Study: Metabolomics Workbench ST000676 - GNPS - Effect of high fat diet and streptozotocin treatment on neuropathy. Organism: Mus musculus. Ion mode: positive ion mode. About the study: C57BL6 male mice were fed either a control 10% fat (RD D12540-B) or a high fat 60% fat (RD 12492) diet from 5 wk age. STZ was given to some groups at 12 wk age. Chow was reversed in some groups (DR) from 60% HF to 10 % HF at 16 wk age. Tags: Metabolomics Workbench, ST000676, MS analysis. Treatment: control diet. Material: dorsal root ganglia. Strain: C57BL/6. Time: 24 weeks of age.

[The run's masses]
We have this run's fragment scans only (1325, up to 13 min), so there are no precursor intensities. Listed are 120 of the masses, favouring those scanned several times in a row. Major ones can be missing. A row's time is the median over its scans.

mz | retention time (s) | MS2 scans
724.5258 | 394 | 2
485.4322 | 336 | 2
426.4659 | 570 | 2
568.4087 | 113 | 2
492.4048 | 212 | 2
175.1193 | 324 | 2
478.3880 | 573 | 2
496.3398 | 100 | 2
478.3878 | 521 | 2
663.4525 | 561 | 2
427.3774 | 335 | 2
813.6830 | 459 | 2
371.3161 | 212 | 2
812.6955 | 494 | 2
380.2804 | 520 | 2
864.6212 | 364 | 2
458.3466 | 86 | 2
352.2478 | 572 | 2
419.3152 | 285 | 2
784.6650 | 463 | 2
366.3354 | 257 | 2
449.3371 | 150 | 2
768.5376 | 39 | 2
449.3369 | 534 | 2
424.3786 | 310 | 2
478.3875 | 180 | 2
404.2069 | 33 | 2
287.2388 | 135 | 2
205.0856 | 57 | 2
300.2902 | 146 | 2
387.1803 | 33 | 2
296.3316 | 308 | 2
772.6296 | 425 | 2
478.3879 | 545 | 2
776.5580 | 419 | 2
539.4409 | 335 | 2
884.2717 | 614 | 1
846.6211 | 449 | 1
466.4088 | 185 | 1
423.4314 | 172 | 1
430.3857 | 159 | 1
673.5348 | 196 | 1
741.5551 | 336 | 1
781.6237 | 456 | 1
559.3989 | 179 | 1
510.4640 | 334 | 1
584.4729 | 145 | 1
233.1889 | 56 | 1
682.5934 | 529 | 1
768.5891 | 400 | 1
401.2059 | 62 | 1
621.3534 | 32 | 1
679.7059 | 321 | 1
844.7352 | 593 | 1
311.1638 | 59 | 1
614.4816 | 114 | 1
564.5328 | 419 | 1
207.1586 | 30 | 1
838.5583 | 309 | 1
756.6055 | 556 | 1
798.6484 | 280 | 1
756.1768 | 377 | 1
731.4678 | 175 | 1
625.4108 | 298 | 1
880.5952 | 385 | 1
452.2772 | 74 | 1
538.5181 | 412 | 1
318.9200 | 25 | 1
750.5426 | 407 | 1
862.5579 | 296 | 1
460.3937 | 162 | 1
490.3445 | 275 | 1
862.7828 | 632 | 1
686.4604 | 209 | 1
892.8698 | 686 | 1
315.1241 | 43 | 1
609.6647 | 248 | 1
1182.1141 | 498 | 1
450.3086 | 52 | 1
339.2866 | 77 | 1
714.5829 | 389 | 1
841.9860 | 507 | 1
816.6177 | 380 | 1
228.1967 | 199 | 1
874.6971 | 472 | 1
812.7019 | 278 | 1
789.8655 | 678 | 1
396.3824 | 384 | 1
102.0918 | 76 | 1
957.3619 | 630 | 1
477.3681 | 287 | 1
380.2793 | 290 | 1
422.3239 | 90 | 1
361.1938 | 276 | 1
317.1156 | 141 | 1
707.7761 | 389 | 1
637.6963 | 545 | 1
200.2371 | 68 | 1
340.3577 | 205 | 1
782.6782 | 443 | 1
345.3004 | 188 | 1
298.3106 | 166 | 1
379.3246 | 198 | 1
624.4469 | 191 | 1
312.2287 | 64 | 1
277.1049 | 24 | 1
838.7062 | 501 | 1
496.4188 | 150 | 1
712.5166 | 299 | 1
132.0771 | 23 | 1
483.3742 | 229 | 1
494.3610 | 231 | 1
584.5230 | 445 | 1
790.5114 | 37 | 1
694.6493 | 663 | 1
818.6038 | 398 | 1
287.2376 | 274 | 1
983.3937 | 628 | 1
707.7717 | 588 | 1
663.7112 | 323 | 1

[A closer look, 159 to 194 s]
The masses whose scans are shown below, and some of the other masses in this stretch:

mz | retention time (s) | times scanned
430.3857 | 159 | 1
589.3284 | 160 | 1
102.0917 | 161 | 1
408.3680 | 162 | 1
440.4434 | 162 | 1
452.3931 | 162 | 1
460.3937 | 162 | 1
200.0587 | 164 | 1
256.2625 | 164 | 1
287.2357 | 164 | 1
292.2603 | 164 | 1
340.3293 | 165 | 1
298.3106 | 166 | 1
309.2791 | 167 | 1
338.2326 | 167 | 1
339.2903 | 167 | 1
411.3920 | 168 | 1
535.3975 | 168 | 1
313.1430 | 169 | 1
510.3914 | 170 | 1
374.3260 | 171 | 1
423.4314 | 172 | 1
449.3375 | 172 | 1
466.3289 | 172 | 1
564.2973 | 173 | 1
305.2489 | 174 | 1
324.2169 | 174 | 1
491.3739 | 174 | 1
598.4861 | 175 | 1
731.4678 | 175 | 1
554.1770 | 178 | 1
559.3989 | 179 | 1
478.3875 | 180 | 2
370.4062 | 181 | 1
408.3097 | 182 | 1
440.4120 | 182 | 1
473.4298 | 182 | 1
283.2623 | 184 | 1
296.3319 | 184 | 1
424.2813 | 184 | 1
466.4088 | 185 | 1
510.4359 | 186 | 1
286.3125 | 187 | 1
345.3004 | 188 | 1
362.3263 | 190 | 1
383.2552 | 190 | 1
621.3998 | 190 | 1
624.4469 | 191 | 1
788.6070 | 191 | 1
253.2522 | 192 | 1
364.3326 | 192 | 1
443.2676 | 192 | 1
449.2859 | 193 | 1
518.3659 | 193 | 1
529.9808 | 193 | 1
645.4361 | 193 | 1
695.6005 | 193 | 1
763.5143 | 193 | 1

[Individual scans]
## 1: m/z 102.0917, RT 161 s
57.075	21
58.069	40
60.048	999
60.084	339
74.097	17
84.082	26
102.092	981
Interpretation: Tentative composition C5H12NO+.

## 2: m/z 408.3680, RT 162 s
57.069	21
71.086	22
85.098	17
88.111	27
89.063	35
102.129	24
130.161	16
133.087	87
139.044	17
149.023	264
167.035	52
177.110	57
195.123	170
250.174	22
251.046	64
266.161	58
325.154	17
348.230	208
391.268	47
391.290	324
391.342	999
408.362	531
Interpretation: Losses from the precursor: NH3 to 391.342. Low-mass fragments fit 133.087 C6H13O3+.

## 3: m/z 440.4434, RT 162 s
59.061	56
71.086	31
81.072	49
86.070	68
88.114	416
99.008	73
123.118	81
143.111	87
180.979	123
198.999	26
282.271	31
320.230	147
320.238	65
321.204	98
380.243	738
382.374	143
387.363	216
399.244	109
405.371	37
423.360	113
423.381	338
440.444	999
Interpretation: Tentative composition C28H58NO2+. This scan alone may not settle the call.

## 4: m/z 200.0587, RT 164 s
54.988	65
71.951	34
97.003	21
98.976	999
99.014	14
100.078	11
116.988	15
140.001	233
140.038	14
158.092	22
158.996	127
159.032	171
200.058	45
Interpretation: Probably not a sample metabolite as such: calcium adduct ion, CaC7H14NO3+.

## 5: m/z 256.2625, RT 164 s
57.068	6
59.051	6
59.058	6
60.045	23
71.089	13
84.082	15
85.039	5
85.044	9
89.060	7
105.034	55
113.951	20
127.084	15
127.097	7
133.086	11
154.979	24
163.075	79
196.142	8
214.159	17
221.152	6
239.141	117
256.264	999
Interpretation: Tentative composition C16H34NO+.

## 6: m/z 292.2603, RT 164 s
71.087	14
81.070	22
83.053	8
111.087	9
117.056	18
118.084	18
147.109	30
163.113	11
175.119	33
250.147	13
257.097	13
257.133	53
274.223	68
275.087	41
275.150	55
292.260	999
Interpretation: Low-mass fragments fit 81.070 C6H9+, 71.087 C5H11+.

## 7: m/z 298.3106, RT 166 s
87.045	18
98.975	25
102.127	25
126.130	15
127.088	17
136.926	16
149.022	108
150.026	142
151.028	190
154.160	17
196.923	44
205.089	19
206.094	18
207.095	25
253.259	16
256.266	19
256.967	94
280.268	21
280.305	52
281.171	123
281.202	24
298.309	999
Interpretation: Tentative composition C19H40NO+. This scan alone may not settle the call.

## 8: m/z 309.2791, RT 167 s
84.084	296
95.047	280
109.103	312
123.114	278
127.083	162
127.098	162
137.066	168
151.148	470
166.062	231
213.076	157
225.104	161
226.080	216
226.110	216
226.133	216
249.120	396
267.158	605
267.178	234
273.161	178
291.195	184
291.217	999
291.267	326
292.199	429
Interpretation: Tentative composition C20H37O2+.

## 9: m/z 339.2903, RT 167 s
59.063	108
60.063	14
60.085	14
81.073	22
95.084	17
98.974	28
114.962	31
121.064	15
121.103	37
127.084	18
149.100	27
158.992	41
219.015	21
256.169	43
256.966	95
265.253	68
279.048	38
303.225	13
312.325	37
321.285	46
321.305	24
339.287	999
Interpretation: No annotation.

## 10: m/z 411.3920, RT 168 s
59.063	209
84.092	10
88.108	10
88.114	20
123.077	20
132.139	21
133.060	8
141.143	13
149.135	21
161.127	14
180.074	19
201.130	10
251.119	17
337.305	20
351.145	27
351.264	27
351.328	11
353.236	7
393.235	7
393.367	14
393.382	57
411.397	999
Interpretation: Losses from the precursor: H2O to 393.382. Low-mass fragments fit 132.139 C7H18NO+.

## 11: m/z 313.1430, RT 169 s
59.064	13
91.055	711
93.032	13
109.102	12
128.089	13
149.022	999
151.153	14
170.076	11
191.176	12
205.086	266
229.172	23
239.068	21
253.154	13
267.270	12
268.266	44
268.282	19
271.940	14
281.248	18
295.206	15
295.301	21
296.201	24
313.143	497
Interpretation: Composition C19H21O4+; not identified further. This scan alone may not settle the call.

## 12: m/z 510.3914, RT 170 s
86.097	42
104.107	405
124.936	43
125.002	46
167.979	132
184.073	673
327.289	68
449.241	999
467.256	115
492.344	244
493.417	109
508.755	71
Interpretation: Composition C26H57NO6P+; not identified further.

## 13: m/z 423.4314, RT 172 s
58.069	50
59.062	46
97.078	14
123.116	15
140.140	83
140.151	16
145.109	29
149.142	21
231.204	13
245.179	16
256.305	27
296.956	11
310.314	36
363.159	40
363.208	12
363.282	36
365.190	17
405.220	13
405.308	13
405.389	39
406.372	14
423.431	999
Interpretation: Tentative composition C27H55N2O+. This scan alone may not settle the call.

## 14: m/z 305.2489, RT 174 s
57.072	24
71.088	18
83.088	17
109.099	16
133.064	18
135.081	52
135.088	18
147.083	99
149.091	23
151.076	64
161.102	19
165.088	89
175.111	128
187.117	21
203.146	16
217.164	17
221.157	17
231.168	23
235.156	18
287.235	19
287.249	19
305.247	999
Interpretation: Tentative composition C20H33O2+. This scan alone may not settle the call.

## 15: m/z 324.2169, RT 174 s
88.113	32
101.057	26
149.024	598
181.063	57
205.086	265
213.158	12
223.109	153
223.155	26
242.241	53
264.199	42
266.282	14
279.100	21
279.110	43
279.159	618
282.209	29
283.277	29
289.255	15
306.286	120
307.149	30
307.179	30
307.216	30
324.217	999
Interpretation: Composition C18H30NO4+; not identified further. This scan alone may not settle the call.
Peak formulas, by exact mass: 324.217: C18H30NO4+ precursor | 279.159: C16H23O4+ loss of C2H7N | 149.024: C8H5O3+ | 88.113: C5H14N+

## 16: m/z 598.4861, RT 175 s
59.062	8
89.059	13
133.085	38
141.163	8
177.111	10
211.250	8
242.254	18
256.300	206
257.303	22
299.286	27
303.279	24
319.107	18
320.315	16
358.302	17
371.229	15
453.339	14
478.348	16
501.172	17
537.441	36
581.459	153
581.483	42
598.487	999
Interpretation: Tentative composition C31H68NO9+. This scan alone may not settle the call.
Peak formulas, by exact mass: 598.487: C31H68NO9+ precursor | 581.459: C31H65O9+ loss of NH3 | 453.339: C23H49O8+ loss of C8H19NO | 371.229: C16H35O9+ | 256.300: C17H38N+

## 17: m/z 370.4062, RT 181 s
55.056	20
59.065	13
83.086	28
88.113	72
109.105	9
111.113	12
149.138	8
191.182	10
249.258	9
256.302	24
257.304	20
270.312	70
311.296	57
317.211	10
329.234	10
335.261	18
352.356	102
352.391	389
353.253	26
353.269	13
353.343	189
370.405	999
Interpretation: Tentative composition C24H52NO+. This scan alone may not settle the call.

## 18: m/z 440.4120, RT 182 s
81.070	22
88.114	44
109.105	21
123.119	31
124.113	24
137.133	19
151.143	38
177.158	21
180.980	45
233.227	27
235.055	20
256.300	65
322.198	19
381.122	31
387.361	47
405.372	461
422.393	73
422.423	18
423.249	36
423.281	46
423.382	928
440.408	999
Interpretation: Composition C27H54NO3+; not identified further.
Peak formulas, by exact mass: 440.408: C27H54NO3+ precursor | 423.382: C27H51O3+ loss of NH3 | 405.372: C27H49O2+ loss of H2O + NH3 | 387.361: C27H47O+ loss of 2 H2O + NH3 | 256.300: C17H38N+ loss of C10H16O3

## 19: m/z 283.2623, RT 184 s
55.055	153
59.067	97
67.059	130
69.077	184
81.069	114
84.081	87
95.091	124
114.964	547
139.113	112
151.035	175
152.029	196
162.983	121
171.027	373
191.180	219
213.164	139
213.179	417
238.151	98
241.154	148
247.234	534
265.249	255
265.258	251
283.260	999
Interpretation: Low-mass fragments fit 55.055 C4H7+.

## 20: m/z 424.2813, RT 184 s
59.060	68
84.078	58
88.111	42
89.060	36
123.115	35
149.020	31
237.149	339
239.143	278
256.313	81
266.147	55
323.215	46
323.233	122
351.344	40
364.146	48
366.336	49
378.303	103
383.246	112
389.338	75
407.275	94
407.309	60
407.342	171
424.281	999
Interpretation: Low-mass fragments fit 89.060 C4H9O2+, 59.060 C2H7N2+.

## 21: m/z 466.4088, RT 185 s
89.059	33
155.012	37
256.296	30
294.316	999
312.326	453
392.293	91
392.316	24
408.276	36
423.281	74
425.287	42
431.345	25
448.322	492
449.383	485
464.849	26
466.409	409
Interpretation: Tentative composition C25H56NO6+.

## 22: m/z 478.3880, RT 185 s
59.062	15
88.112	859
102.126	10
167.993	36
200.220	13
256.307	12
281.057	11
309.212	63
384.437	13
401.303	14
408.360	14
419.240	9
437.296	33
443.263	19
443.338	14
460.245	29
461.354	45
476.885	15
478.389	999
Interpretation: Composition C29H52NO4+; not identified further. This scan alone may not settle the call.
Peak formulas, by exact mass: 478.389: C29H52NO4+ precursor | 88.112: C5H14N+

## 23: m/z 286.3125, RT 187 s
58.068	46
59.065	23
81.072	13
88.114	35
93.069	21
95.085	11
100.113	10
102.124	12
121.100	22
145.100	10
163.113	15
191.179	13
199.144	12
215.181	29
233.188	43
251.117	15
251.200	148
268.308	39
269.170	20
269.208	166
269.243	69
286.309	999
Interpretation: Unassigned.

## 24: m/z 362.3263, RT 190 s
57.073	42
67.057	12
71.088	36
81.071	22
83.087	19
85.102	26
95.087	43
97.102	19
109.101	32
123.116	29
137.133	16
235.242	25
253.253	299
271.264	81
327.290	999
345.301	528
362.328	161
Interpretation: Likely the lipid MG 17:0 (C20H40O4, [M+NH4]+).
Peak formulas, by exact mass: 362.328: C20H44NO4+ precursor | 345.301: C20H41O4+ loss of NH3 | 327.290: C20H39O3+ loss of H2O + NH3 | 271.264: C17H35O2+ loss of C3H9NO2 | 253.253: C17H33O+ | 95.087: C7H11+

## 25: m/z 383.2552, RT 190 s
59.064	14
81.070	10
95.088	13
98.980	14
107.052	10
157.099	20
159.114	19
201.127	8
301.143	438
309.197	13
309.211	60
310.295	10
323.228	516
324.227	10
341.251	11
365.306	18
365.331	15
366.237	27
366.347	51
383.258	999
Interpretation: Appears at about the same time as scan 24, and together they fit one molecule, C20H40O4, as [M+NH4]+ there and [M+K]+ here. The ion is then C20H40KO4+.

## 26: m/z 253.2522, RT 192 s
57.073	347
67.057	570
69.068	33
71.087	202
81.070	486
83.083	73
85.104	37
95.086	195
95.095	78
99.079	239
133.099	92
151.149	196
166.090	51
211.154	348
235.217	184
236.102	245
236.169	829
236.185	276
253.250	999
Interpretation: Low-mass fragments fit 151.149 C11H19+, 95.086 C7H11+, 81.070 C6H9+, 71.087 C5H11+.

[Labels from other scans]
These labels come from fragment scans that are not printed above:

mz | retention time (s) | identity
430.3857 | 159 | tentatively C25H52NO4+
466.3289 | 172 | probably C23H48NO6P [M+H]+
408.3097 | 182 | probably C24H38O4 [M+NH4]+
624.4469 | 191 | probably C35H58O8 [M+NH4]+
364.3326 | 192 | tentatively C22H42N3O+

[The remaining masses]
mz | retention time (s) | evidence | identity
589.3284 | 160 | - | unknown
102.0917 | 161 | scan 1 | tentatively C5H12NO+
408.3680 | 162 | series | likely a PEG-type polymer or detergent, in a series with steps of C2H4O
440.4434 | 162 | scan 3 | tentatively C28H58NO2+
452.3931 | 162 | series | likely a PEG-type polymer or detergent, in a series with steps of C2H4O
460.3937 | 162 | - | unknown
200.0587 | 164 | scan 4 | probably a calcium adduct ion
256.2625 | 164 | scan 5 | tentatively C16H34NO+
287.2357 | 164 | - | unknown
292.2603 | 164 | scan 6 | unknown
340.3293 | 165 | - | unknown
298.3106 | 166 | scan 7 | tentatively C19H40NO+
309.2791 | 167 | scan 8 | tentatively C20H37O2+
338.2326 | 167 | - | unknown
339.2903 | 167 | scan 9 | unknown
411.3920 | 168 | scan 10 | unknown
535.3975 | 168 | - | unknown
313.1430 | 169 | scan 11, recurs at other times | probably C19H21O4+ (perhaps background, or a peak's tail)
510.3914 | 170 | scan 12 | probably C26H57NO6P+
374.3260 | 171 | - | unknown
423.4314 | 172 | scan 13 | tentatively C27H55N2O+
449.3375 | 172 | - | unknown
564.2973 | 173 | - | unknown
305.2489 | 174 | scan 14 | tentatively C20H33O2+
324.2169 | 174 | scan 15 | probably C18H30NO4+
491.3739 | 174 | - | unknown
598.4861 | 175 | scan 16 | tentatively C31H68NO9+
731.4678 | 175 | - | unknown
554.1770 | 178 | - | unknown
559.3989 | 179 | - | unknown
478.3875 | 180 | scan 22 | probably C29H52NO4+
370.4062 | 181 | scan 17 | tentatively C24H52NO+
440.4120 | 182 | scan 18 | C27H54NO3+
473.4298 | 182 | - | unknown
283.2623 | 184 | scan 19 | unknown
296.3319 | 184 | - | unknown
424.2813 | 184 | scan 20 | unknown
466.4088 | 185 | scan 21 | tentatively C25H56NO6+
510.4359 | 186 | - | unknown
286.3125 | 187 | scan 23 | unknown
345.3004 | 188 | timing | probably [M+H]+ of the molecule that gives 362.3263 (likely MG 17:0)
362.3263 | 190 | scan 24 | likely MG 17:0, C20H40O4 [M+NH4]+
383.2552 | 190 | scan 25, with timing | probably [M+K]+ of the molecule that gives 362.3263 (likely MG 17:0)
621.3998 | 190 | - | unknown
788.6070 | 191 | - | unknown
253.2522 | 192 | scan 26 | unknown
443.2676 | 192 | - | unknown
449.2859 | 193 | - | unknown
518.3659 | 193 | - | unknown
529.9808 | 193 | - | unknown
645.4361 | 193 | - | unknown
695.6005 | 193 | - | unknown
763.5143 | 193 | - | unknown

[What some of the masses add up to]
- At 190 s, 3 masses probably come from one molecule, likely MG 17:0 (C20H40O4): 362.3263 [M+NH4]+, 345.3004 [M+H]+ and 383.2552 [M+K]+.